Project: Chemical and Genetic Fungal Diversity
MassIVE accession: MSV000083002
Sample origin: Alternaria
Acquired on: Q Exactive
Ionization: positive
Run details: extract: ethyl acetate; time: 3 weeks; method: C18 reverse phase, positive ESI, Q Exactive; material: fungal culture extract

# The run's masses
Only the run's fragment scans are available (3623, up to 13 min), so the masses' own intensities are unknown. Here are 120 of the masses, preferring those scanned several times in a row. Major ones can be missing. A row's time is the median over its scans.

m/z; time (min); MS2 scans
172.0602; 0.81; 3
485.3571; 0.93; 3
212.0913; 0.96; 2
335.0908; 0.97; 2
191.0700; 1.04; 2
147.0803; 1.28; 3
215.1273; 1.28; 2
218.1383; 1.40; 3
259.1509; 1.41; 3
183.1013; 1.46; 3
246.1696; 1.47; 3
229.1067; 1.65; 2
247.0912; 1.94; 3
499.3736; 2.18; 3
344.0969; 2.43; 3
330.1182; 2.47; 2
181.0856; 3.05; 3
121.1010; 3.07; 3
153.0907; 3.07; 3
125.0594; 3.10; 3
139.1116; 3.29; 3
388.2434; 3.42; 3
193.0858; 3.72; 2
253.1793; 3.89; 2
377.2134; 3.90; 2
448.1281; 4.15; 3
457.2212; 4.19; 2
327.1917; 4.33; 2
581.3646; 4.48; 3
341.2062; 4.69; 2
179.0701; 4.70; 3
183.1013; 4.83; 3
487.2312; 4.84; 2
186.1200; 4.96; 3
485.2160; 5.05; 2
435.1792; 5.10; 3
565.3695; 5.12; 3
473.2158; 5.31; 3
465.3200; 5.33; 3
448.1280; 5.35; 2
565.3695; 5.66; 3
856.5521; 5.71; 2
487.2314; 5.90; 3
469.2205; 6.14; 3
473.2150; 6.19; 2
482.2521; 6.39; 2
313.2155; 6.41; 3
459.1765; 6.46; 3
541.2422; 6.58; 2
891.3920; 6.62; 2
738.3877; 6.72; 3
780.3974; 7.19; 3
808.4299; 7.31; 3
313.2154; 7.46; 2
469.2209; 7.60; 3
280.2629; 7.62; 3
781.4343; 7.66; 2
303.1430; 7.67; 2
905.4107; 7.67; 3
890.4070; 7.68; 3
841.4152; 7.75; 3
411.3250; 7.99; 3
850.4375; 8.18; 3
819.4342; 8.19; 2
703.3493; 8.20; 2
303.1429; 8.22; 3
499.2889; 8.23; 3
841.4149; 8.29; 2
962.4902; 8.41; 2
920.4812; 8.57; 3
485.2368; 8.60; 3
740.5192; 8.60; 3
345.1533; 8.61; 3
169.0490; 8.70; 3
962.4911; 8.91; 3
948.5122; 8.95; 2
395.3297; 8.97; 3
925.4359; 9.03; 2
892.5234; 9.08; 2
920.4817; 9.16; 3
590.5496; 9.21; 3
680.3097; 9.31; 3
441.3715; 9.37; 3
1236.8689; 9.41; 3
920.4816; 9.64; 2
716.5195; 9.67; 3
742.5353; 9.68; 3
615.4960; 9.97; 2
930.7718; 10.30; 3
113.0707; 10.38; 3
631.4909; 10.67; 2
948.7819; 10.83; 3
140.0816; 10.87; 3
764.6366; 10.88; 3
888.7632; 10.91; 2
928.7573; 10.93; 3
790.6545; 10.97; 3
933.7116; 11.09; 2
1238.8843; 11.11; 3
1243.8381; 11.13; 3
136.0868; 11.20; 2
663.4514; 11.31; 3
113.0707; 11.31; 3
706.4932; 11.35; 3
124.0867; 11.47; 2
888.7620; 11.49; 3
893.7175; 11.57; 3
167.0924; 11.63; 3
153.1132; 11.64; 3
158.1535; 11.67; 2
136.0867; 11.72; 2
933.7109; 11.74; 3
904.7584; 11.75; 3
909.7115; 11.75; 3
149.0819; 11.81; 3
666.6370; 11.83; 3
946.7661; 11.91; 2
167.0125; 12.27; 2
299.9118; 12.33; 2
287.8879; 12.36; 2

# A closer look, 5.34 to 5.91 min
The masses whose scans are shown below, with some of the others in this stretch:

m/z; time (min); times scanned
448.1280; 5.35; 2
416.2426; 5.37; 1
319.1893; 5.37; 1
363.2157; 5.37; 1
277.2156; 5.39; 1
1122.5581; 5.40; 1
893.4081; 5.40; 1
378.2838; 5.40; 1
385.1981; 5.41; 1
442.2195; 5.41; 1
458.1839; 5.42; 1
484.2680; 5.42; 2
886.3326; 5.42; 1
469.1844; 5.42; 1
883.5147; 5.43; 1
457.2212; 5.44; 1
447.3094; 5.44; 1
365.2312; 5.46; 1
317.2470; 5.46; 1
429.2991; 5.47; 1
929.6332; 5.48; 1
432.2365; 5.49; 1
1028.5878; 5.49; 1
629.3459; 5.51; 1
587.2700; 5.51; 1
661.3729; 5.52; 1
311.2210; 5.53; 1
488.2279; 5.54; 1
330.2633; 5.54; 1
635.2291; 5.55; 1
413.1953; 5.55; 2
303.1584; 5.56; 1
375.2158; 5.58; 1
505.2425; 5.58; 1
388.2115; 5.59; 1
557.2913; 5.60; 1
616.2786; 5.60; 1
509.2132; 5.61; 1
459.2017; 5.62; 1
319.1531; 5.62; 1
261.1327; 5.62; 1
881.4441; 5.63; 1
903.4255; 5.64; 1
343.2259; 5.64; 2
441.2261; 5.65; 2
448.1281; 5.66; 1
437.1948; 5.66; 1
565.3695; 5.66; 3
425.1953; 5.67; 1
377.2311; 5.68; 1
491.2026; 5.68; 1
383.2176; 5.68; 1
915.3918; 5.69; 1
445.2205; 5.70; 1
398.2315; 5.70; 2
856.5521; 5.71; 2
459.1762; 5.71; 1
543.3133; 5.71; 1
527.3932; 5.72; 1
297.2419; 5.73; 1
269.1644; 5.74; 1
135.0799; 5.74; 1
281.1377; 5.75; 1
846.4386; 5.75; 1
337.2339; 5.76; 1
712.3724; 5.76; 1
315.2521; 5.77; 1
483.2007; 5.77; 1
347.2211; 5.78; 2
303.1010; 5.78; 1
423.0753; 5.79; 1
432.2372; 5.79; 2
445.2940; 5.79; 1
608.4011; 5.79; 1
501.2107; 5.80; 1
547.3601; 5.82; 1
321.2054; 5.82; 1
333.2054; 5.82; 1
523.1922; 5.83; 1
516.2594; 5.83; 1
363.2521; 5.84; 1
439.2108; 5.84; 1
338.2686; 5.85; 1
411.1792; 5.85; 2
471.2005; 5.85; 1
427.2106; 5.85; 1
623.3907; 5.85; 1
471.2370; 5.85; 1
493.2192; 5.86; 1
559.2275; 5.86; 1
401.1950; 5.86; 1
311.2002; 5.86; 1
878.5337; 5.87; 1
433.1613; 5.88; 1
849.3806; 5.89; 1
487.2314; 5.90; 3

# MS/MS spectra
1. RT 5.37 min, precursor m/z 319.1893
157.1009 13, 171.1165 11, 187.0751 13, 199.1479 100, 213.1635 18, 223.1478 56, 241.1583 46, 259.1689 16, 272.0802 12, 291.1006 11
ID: The ion is C19H27O4+. Confidence 1.00.
Peak formulas, by exact mass:
157.1009 C12H13+ (C7H14O4 lost)
171.1165 C13H15+ (C6H12O4 lost)
187.0751 C12H11O2+ (C7H16O2 lost)
199.1479 C15H19+ (C4H8O4 lost)
213.1635 C16H21+ (C3H6O4 lost)
223.1478 C17H19+
241.1583 C17H21O+ (C2H6O3 lost)
259.1689 C17H23O2+ (C2H4O2 lost)

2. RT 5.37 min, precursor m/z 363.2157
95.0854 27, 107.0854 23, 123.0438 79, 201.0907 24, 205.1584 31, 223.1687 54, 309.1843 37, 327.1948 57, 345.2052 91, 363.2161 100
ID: Ion C21H31O5+, likely [M+H]+ of C21H30O5; structure open. Confidence 0.97.
Peak formulas, by exact mass:
95.0854 C7H11+
107.0854 C8H11+
123.0438 C7H7O2+
201.0907 C13H13O2+ (C8H18O3 lost)
205.1584 C14H21O+ (C7H10O4 lost)
223.1687 C14H23O2+ (C7H8O3 lost)
309.1843 C21H25O2+ (3 H2O lost)
327.1948 C21H27O3+ (2 H2O lost)
345.2052 C21H29O4+ (H2O lost)
363.2161 C21H31O5+ precursor
Structure candidates for C21H30O5 [M+H]+, most likely first:
Tricycloalternarene K, CC(CCCC(C)C1=CCC2(C)OC3=C(CC12)C(=O)CCC3O)C(=O)O: 8%
CC(CCCC(C)C1=CCC2(C)OC3=C(CC12)C(=O)C(O)CC3)C(=O)O: 4%
CC(C=O)=CCCC(C)C1=CCC(C)(O)C1CC1=C(O)CCC(O)C1=O: 3%
other: 85%

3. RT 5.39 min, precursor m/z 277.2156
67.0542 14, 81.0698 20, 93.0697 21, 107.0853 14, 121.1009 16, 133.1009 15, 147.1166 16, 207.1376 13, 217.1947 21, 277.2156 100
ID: The ion is C18H29O2+. Confidence 1.00.
Peak formulas, by exact mass:
67.0542 C5H7+
81.0698 C6H9+ (C12H20O2 lost)
93.0697 C7H9+ (C11H20O2 lost)
107.0853 C8H11+ (C10H18O2 lost)
121.1009 C9H13+ (C9H16O2 lost)
133.1009 C10H13+ (C8H16O2 lost)
147.1166 C11H15+ (C7H14O2 lost)
207.1376 C13H19O2+ (C5H10 lost)
217.1947 C16H25+ (C2H4O2 lost)
277.2156 C18H29O2+ precursor

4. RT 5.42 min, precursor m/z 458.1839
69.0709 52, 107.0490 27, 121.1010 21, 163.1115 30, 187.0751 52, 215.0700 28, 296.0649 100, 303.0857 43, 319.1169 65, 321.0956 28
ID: By mass alone: 163.1115 C11H15O+, 121.1010 C9H13+, 107.0490 C7H7O+.

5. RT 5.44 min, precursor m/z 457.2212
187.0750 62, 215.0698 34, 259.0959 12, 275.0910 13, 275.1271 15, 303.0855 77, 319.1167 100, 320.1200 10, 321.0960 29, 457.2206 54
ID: The ion is C26H33O7+. Confidence 0.98.
Peak formulas, by exact mass:
187.0750 C12H11O2+
215.0698 C13H11O3+
259.0959 C15H15O4+ (C11H18O3 lost)
275.0910 C15H15O5+ (C11H18O2 lost)
275.1271 C16H19O4+ (C10H14O3 lost)
303.0855 C16H15O6+ (C10H18O lost)
319.1167 C17H19O6+ (C9H14O lost)
321.0960 C16H17O7+ (C10H16 lost)
457.2206 C26H33O7+ precursor

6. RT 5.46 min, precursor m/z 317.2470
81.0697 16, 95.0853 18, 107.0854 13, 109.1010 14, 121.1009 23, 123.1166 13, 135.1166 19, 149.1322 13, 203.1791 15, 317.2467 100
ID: Level 3: related to the [M+H-H2O]+ ion of Lithocholic acid, CC(CCC(=O)O)C1CCC2C3CCC4CC(O)CCC4(C)C3CCC12C, with -C3H6 (-42.0470 Da). Ion formula C21H33O2+. The formula is firmer than the structure.
Peak formulas, by exact mass:
81.0697 C6H9+
95.0853 C7H11+
107.0854 C8H11+
109.1010 C8H13+
121.1009 C9H13+ (C12H20O2 lost)
123.1166 C9H15+ (C12H18O2 lost)
135.1166 C10H15+ (C11H18O2 lost)
149.1322 C11H17+ (C10H16O2 lost)
203.1791 C15H23+ (C6H10O2 lost)
317.2467 C21H33O2+ precursor

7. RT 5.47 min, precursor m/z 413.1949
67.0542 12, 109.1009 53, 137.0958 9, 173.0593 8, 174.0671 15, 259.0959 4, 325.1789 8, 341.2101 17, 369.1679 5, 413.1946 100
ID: The ion is C24H29O6+. Confidence 0.94.
Peak formulas, by exact mass:
67.0542 C5H7+
109.1009 C8H13+
137.0958 C9H13O+
173.0593 C11H9O2+
174.0671 C11H10O2+•
259.0959 C15H15O4+ (C9H14O2 lost)
325.1789 C21H25O3+ (C3H4O3 lost)
341.2101 C22H29O3+ (C2O3 lost)
369.1679 C22H25O5+ (C2H4O lost)
413.1946 C24H29O6+ precursor

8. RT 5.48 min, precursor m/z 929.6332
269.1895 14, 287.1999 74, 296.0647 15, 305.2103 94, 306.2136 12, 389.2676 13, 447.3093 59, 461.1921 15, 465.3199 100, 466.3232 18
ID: The ion is C54H89O12+. Confidence 0.95. Class: Steroids and steroid derivatives.
Peak formulas, by exact mass:
269.1895 C19H25O+
287.1999 C19H27O2+
305.2103 C19H29O3+
389.2676 C24H37O4+
447.3093 C27H43O5+
465.3199 C27H45O6+

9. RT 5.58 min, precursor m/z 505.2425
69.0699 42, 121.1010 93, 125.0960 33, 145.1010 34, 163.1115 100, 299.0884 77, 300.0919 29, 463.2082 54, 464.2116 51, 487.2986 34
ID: Ion formula probably C27H37O9+. This ion alone may not settle the call. Confidence 0.61.
Peak formulas, by exact mass:
69.0699 C5H9+
121.1010 C9H13+
125.0960 C8H13O+
145.1010 C11H13+
163.1115 C11H15O+

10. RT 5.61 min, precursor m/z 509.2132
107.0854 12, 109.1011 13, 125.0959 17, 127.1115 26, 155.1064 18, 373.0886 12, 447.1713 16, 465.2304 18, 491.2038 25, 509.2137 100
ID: Ion C27H34NaO8+, likely [M+Na]+ of C27H34O8; structure open. Confidence 0.93.
Peak formulas, by exact mass:
107.0854 C8H11+
109.1011 C8H13+
125.0959 C8H13O+
127.1115 C8H15O+
155.1064 C9H15O2+
373.0886 C17H18NaO8+ (C10H16 lost)
491.2038 C27H32NaO7+ (H2O lost)
509.2137 C27H34NaO8+ precursor

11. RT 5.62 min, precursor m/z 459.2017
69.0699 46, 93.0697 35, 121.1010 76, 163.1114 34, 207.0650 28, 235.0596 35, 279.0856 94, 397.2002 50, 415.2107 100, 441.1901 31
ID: Ion C25H31O8+, likely [M+H]+ of C25H30O8; structure open. Confidence 0.77.
Peak formulas, by exact mass:
69.0699 C5H9+
93.0697 C7H9+
121.1010 C9H13+
163.1114 C11H15O+
207.0650 C11H11O4+
235.0596 C12H11O5+
279.0856 C14H15O6+ (C11H16O2 lost)
397.2002 C24H29O5+ (CH2O3 lost)
415.2107 C24H31O6+ (CO2 lost)
441.1901 C25H29O7+ (H2O lost)

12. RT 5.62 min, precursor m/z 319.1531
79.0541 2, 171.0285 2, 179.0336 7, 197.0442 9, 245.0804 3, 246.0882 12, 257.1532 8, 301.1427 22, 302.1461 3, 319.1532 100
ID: Ion C18H23O5+, likely [M+H]+ of C18H22O5; structure open. Confidence 0.94.
Peak formulas, by exact mass:
79.0541 C6H7+
171.0285 C7H7O5+ (C11H16 lost)
179.0336 C9H7O4+ (C9H16O lost)
197.0442 C9H9O5+ (C9H14 lost)
245.0804 C14H13O4+ (C4H10O lost)
246.0882 C14H14O4+•
257.1532 C17H21O2+ (CH2O3 lost)
301.1427 C18H21O4+ (H2O lost)
319.1532 C18H23O5+ precursor

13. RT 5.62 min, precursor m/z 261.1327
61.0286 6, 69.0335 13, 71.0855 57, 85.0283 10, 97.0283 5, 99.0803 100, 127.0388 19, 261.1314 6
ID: The ion is C12H21O6+. Confidence 1.00.
Peak formulas, by exact mass:
61.0286 C2H5O2+
69.0335 C4H5O+ (C8H16O5 lost)
71.0855 C5H11+ (C7H10O6 lost)
85.0283 C4H5O2+ (C8H16O4 lost)
97.0283 C5H5O2+ (C7H16O4 lost)
99.0803 C6H11O+ (C6H10O5 lost)
127.0388 C6H7O3+ (C6H14O3 lost)
261.1314 C12H21O6+ precursor

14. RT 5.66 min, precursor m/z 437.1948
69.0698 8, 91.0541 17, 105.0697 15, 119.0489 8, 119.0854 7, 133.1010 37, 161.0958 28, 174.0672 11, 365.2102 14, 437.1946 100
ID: The ion is C26H29O6+. May be an in-source fragment. Confidence 0.95.
Peak formulas, by exact mass:
69.0698 C5H9+
91.0541 C7H7+
105.0697 C8H9+
119.0489 C8H7O+
119.0854 C9H11+
133.1010 C10H13+
161.0958 C11H13O+
174.0672 C11H10O2+•
365.2102 C24H29O3+ (C2O3 lost)
437.1946 C26H29O6+ precursor

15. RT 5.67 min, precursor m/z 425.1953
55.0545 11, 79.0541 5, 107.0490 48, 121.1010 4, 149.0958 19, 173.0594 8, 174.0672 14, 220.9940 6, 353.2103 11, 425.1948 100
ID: The ion is C25H29O6+. Confidence 1.00.
Peak formulas, by exact mass:
55.0545 C4H7+
79.0541 C6H7+
107.0490 C7H7O+
121.1010 C9H13+
149.0958 C10H13O+
173.0594 C11H9O2+
174.0672 C11H10O2+•
353.2103 C23H29O3+ (C2O3 lost)
425.1948 C25H29O6+ precursor

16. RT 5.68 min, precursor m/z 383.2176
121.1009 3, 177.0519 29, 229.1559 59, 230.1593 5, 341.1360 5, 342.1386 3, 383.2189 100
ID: Ion C22H32NaO4+, likely [M+Na]+ of C22H32O4; structure open. Confidence 0.95.
Peak formulas, by exact mass:
121.1009 C9H13+
177.0519 C8H10NaO3+
229.1559 C14H22NaO+ (C8H10O3 lost)
383.2189 C22H32NaO4+ precursor

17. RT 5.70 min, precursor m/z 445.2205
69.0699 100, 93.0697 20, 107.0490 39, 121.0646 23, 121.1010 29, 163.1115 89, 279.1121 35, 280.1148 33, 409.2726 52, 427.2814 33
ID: By mass alone: 163.1115 C11H15O+, 121.1010 C9H13+, 121.0646 C8H9O+, 107.0490 C7H7O+, 93.0697 C7H9+, 69.0699 C5H9+.

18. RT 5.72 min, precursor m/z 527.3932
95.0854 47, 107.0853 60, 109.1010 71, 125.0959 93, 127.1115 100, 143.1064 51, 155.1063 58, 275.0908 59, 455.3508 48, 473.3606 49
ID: Ion C30H55O7+, likely [M+H]+ of C30H54O7; structure open. Confidence 0.93. Class: Prenol lipids.
Peak formulas, by exact mass:
95.0854 C7H11+
107.0853 C8H11+
109.1010 C8H13+
125.0959 C8H13O+
127.1115 C8H15O+
143.1064 C8H15O2+
155.1063 C9H15O2+
455.3508 C30H47O3+
473.3606 C30H49O4+ (3 H2O lost)

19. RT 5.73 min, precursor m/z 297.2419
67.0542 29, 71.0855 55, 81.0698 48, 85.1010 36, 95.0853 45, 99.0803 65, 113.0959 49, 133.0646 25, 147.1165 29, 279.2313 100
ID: The ion is C18H33O3+. Confidence 1.00.
Peak formulas, by exact mass:
67.0542 C5H7+
71.0855 C5H11+
81.0698 C6H9+
85.1010 C6H13+
95.0853 C7H11+
99.0803 C6H11O+ (C12H22O2 lost)
113.0959 C7H13O+ (C11H20O2 lost)
133.0646 C9H9O+
147.1165 C11H15+
279.2313 C18H31O2+ (H2O lost)

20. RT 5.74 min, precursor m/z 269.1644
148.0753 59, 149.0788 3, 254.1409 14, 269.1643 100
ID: Neutral formula C17H20N2O ([M+H]+); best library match Michler`s ketone, SMILES CN(C)c1ccc(C(=O)c2ccc(N(C)C)cc2)cc1. (Benzene and substituted derivatives).
Peak formulas, by exact mass:
148.0753 C9H10NO+ (C8H11N lost)
254.1409 C16H18N2O+•
269.1643 C17H21N2O+ precursor

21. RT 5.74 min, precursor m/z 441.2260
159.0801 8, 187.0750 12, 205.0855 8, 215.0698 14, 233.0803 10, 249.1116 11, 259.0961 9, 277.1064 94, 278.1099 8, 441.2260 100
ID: The ion is C26H33O6+. Confidence 0.97.
Peak formulas, by exact mass:
159.0801 C11H11O+
187.0750 C12H11O2+
205.0855 C12H13O3+
215.0698 C13H11O3+
233.0803 C13H13O4+
249.1116 C14H17O4+ (C12H16O2 lost)
259.0961 C15H15O4+ (C11H18O2 lost)
277.1064 C15H17O5+ (C11H16O lost)
441.2260 C26H33O6+ precursor

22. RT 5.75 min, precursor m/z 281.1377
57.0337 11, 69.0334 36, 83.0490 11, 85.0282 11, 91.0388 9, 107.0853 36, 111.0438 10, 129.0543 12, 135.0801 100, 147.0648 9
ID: The ion is C15H21O5+. Confidence 1.00.
Peak formulas, by exact mass:
57.0337 C3H5O+
69.0334 C4H5O+
83.0490 C5H7O+ (C10H14O4 lost)
85.0282 C4H5O2+ (C11H16O3 lost)
91.0388 C3H7O3+ (C12H14O2 lost)
107.0853 C8H11+ (C7H10O5 lost)
111.0438 C6H7O2+ (C9H14O3 lost)
129.0543 C6H9O3+ (C9H12O2 lost)
135.0801 C9H11O+ (C6H10O4 lost)
147.0648 C6H11O4+ (C9H10O lost)
Structure candidates for C15H22O6 [M+H-H2O]+, most likely first:
Cc1ccc(C2OC(CO)C(O)C(C(O)CO)O2)cc1C: 27%
Cc1ccc(C2OCC(O)C(C(O)C(O)CO)O2)cc1C: 9%
Cc1ccc(C2OCC(O)C(C(O)C(O)CO)O2)c(C)c1: 7%
other: 57%

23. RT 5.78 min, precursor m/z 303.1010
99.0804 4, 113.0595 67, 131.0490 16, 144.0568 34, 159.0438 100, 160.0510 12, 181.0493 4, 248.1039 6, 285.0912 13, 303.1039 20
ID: The ion is C20H15O3+. Confidence 1.00.
Peak formulas, by exact mass:
131.0490 C9H7O+ (C11H8O2 lost)
144.0568 C10H8O+•
159.0438 C10H7O2+ (C10H8O lost)
160.0510 C10H8O2+•
285.0912 C20H13O2+ (H2O lost)
303.1039 C20H15O3+ precursor

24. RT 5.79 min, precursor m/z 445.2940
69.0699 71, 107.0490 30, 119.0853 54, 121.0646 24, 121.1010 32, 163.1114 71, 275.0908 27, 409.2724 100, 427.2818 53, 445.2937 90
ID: The ion is C27H41O5+. Confidence 0.99.
Peak formulas, by exact mass:
69.0699 C5H9+
107.0490 C7H7O+
119.0853 C9H11+
121.0646 C8H9O+
121.1010 C9H13+
163.1114 C11H15O+
275.0908 C15H15O5+ (C12H26 lost)
409.2724 C27H37O3+ (2 H2O lost)
445.2937 C27H41O5+ precursor

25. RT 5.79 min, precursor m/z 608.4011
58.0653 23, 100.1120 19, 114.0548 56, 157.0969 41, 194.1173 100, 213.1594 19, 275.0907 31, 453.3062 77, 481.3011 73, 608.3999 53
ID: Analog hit: Destruxin B | CCC(C)C1NC(=O)C2CCCN2C(=O)C(CC(C)C)OC(=O)CCNC(=O)C(C)N(C)C(=O)C(C(C)C)N(C)C1=O | [M+H]+ | delta +14.0157 | +CH2. So [M+H]+ of C31H53N5O7. Suggests one more CH2 (methylated form or homolog). Treat the relationship as a lead only.
Peak formulas, by exact mass:
58.0653 C3H8N+
100.1120 C6H14N+
114.0548 C5H8NO2+
157.0969 C7H13N2O2+
194.1173 C11H16NO2+
213.1594 C11H21N2O2+
453.3062 C23H41N4O5+ (C8H13NO2 lost)
481.3011 C24H41N4O6+ (C7H13NO lost)
608.3999 C31H54N5O7+ precursor

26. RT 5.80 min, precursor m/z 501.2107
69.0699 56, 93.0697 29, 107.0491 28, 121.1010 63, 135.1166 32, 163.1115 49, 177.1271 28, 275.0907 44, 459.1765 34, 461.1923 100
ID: Ion formula probably C27H33O9+. Confidence 0.61.
Peak formulas, by exact mass:
69.0699 C5H9+
93.0697 C7H9+
107.0491 C7H7O+
121.1010 C9H13+
135.1166 C10H15+
163.1115 C11H15O+
177.1271 C12H17O+
275.0907 C15H15O5+

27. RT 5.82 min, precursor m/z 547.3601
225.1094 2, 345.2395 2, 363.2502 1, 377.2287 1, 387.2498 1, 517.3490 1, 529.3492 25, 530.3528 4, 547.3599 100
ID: Ion C30H52NaO7+, likely [M+Na]+ of C30H52O7; structure open. Confidence 0.99. Class: Prenol lipids.
Peak formulas, by exact mass:
225.1094 C10H18NaO4+
345.2395 C20H34NaO3+
363.2502 C20H36NaO4+ (C10H16O3 lost)
377.2287 C20H34NaO5+ (C10H18O2 lost)
387.2498 C22H36NaO4+ (C8H16O3 lost)
517.3490 C29H50NaO6+ (CH2O lost)
529.3492 C30H50NaO6+ (H2O lost)
547.3599 C30H52NaO7+ precursor

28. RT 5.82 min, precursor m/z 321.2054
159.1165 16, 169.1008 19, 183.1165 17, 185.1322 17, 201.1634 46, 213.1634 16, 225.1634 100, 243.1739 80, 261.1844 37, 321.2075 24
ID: Ion C19H29O4+, likely [M+H]+ of C19H28O4; structure open. Confidence 0.86.
Peak formulas, by exact mass:
159.1165 C12H15+ (C7H14O4 lost)
169.1008 C13H13+
185.1322 C14H17+ (C5H12O4 lost)
201.1634 C15H21+ (C4H8O4 lost)
213.1634 C16H21+ (C3H8O4 lost)
225.1634 C17H21+
243.1739 C17H23O+ (C2H6O3 lost)
261.1844 C17H25O2+ (C2H4O2 lost)
321.2075 C19H29O4+ precursor
Structure candidates for C19H28O4 [M+H]+, most likely first:
Monacolin J, CC1C=C2C=CC(C)C(CCC3CC(O)CC(=O)O3)C2C(O)C1: 42%
CC(=O)OC1CCC2C3CCC4OC(=O)CC4(C)C3CCC12C: 15%
CC(=O)OC1CCC2C3CCC4OC(=O)CCC4C3CCC12C: 3%
CC(=O)OC1CC(C)(C)C(=C=CC(C)=CC=CCO)C(C)(O)C1: 3%
other: 37%

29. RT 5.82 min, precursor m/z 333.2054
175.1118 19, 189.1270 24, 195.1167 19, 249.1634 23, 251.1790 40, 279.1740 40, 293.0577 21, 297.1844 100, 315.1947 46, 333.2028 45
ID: The ion is C20H29O4+. Confidence 1.00.
Peak formulas, by exact mass:
175.1118 C12H15O+ (C8H14O3 lost)
189.1270 C13H17O+ (C7H12O3 lost)
249.1634 C19H21+
251.1790 C19H23+
279.1740 C20H23O+ (3 H2O lost)
297.1844 C20H25O2+ (2 H2O lost)
315.1947 C20H27O3+ (H2O lost)
333.2028 C20H29O4+ precursor

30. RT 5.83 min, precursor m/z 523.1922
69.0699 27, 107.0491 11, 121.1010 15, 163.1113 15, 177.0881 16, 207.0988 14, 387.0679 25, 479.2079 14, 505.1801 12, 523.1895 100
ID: By mass alone: 163.1113 C11H15O+, 121.1010 C9H13+, 107.0491 C7H7O+, 69.0699 C5H9+.

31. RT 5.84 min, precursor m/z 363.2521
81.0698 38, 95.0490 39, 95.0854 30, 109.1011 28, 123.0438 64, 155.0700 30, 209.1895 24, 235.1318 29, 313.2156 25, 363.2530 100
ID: The ion is C22H35O4+. Confidence 1.00. Class: Prenol lipids.
Peak formulas, by exact mass:
81.0698 C6H9+
95.0490 C6H7O+
95.0854 C7H11+
109.1011 C8H13+
123.0438 C7H7O2+
155.0700 C8H11O3+
209.1895 C14H25O+ (C8H10O3 lost)
235.1318 C14H19O3+ (C8H16O lost)
313.2156 C21H29O2+
363.2530 C22H35O4+ precursor

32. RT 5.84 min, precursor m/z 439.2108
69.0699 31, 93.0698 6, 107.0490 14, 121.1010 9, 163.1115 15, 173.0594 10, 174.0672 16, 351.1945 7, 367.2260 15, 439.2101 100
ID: The ion is C26H31O6+. Confidence 0.97.
Peak formulas, by exact mass:
69.0699 C5H9+
93.0698 C7H9+
107.0490 C7H7O+
121.1010 C9H13+
163.1115 C11H15O+
173.0594 C11H9O2+
174.0672 C11H10O2+•
351.1945 C23H27O3+ (C3H4O3 lost)
367.2260 C24H31O3+ (C2O3 lost)
439.2101 C26H31O6+ precursor

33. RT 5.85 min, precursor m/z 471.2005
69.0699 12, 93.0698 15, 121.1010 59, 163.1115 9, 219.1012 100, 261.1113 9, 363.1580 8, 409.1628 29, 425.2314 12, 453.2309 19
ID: Ion C26H31O8+, likely [M+H]+ of C26H30O8; structure open. Confidence 0.79.
Peak formulas, by exact mass:
69.0699 C5H9+
93.0698 C7H9+
121.1010 C9H13+
163.1115 C11H15O+
219.1012 C13H15O3+
261.1113 C15H17O4+
363.1580 C23H23O4+ (C3H8O4 lost)
409.1628 C24H25O6+ (C2H6O2 lost)

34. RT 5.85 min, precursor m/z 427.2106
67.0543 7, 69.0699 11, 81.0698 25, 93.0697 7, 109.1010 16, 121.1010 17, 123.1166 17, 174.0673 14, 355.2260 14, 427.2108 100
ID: Ion formula probably C25H31O6+. Confidence 0.77.
Peak formulas, by exact mass:
67.0543 C5H7+
69.0699 C5H9+
81.0698 C6H9+
93.0697 C7H9+
109.1010 C8H13+
121.1010 C9H13+
123.1166 C9H15+
174.0673 C11H10O2+•
355.2260 C23H31O3+ (C2O3 lost)
427.2108 C25H31O6+ precursor

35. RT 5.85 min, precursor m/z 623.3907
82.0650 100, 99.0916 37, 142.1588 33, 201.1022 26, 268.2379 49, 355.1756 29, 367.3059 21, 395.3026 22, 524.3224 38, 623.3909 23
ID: Candidate ion formulas, none certain: C34H51N6O5+ 0.14. By mass alone: 142.1588 C9H20N+, 99.0916 C5H11N2+, 82.0650 C5H8N+.

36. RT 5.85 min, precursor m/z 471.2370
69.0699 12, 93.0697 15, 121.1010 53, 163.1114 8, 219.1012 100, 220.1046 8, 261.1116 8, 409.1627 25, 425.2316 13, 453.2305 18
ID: Ion C27H35O7+, likely [M+H]+ of C27H34O7; structure open. Confidence 0.83.
Peak formulas, by exact mass:
69.0699 C5H9+
93.0697 C7H9+
121.1010 C9H13+
163.1114 C11H15O+
219.1012 C13H15O3+
261.1116 C15H17O4+
409.1627 C24H25O6+
425.2316 C26H33O5+ (CH2O2 lost)

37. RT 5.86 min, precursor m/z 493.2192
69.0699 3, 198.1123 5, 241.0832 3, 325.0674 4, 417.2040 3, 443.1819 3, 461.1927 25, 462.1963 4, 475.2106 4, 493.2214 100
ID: Elutes with scan 36, and together they fit one molecule, C27H34O7, as [M+H]+ there and [M+Na]+ here. So this ion is probably C27H34NaO7+.
Peak formulas, by exact mass:
69.0699 C5H9+
241.0832 C13H14NaO3+
325.0674 C16H14NaO6+ (C11H20O lost)
461.1927 C26H30NaO6+ (CH4O lost)
493.2214 C27H34NaO7+ precursor

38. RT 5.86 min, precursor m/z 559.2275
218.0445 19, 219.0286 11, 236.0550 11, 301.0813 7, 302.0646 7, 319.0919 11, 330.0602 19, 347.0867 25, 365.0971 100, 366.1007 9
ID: The ion is C28H35N2O10+. Confidence 0.93.
Peak formulas, by exact mass:
218.0445 C11H8NO4+
219.0286 C11H7O5+
236.0550 C11H10NO5+
301.0813 C15H13N2O5+
302.0646 C15H12NO6+
319.0919 C15H15N2O6+
330.0602 C16H12NO7+
347.0867 C16H15N2O7+
365.0971 C16H17N2O8+ (C12H18O2 lost)

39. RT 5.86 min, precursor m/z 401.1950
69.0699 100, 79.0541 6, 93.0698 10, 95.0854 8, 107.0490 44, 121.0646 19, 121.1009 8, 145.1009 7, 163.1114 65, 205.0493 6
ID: The ion is C23H29O6+. Confidence 0.98.
Peak formulas, by exact mass:
69.0699 C5H9+
79.0541 C6H7+
93.0698 C7H9+
95.0854 C7H11+
107.0490 C7H7O+
121.0646 C8H9O+
121.1009 C9H13+
145.1009 C11H13+
163.1114 C11H15O+
205.0493 C11H9O4+ (C12H20O2 lost)

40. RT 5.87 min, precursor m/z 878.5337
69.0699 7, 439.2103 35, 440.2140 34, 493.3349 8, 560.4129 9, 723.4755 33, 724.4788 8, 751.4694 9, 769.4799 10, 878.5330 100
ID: By mass alone: 69.0699 C5H9+.

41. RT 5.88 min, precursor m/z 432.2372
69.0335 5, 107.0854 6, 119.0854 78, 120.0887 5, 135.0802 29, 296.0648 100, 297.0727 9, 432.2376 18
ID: The ion is C24H34NO6+. This scan alone may not settle the call. Confidence 0.94.
Peak formulas, by exact mass:
69.0335 C4H5O+
107.0854 C8H11+
119.0854 C9H11+
135.0802 C9H11O+
432.2376 C24H34NO6+ precursor

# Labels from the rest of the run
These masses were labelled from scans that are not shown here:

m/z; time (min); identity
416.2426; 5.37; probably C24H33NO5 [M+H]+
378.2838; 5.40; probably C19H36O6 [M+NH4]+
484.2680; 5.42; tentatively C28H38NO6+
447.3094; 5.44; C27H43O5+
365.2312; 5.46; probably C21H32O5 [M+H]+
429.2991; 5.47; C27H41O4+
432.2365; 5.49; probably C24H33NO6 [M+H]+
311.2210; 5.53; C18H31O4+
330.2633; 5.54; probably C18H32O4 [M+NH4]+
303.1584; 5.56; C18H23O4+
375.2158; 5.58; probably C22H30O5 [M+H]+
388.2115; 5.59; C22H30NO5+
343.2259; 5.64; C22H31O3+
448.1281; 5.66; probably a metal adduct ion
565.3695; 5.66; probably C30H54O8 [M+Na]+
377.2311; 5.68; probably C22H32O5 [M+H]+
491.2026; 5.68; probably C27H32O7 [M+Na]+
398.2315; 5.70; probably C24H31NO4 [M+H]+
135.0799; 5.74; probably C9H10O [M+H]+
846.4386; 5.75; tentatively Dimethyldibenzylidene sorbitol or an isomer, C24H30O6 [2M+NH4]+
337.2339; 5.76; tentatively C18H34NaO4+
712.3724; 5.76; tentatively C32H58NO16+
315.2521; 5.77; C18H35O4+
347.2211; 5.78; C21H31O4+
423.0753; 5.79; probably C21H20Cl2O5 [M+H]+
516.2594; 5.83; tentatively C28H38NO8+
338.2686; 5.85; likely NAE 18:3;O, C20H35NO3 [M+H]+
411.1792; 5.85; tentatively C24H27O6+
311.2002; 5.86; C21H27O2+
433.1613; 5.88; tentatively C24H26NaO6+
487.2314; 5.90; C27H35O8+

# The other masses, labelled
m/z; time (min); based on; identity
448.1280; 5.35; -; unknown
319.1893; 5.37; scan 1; C19H27O4+
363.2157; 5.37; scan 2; probably C21H30O5 [M+H]+
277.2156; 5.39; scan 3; C18H29O2+
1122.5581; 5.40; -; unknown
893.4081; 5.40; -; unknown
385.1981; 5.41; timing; probably [M+Na]+ of the molecule that gives 363.2157 (C21H30O5)
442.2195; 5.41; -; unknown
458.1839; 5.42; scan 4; unknown
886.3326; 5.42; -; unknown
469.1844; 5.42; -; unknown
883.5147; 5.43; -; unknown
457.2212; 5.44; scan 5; C26H33O7+
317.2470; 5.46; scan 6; C21H33O2+
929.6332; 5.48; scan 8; C54H89O12+
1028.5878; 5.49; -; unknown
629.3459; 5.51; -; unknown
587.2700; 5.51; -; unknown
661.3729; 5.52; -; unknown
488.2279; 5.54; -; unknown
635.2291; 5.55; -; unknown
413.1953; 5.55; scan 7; C24H29O6+
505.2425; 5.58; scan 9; tentatively C27H37O9+
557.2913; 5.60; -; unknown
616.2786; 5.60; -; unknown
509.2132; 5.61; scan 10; probably C27H34O8 [M+Na]+
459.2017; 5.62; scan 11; probably C25H30O8 [M+H]+
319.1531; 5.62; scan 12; probably C18H22O5 [M+H]+
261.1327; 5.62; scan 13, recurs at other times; C12H21O6+ (perhaps background, or a peak's tail)
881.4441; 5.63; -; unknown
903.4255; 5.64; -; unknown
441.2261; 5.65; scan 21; C26H33O6+
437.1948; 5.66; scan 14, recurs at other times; probably C26H29O6+ (perhaps background, or a peak's tail)
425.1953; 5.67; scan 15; C25H29O6+
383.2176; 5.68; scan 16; probably C22H32O4 [M+Na]+
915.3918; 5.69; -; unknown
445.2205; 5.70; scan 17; unknown
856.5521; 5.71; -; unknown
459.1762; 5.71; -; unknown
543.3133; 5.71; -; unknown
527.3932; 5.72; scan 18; probably C30H54O7 [M+H]+
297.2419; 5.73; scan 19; C18H33O3+
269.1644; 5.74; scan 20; putatively Michler`s ketone, C17H20N2O [M+H]+, usually a lab contaminant
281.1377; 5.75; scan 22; C15H21O5+
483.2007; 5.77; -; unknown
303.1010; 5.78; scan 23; C20H15O3+
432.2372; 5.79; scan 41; probably C24H34NO6+
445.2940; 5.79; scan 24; C27H41O5+
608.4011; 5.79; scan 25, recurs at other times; probably C31H53N5O7 [M+H]+ (perhaps background, or a peak's tail)
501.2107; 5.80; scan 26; tentatively C27H33O9+
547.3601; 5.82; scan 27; probably C30H52O7 [M+Na]+
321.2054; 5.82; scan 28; probably C19H28O4 [M+H]+
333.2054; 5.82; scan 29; C20H29O4+
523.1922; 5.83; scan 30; unknown
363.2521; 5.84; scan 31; C22H35O4+
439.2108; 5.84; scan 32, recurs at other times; C26H31O6+ (perhaps background, or a peak's tail)
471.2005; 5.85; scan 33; probably C26H30O8 [M+H]+
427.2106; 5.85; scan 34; tentatively C25H31O6+
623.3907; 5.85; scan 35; unknown
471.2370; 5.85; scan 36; probably C27H34O7 [M+H]+
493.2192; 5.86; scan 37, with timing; probably [M+Na]+ of the molecule that gives 471.2370 (C27H34O7)
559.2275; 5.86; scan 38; C28H35N2O10+
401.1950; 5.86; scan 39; C23H29O6+
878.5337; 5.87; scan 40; unknown
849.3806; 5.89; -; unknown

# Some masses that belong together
- At 5.37 min, 2 masses probably come from one molecule, C21H30O5: 363.2157 [M+H]+ and 385.1981 [M+Na]+.
- At 5.85 min, 2 masses probably come from one molecule, C27H34O7: 471.2370 [M+H]+ and 493.2192 [M+Na]+.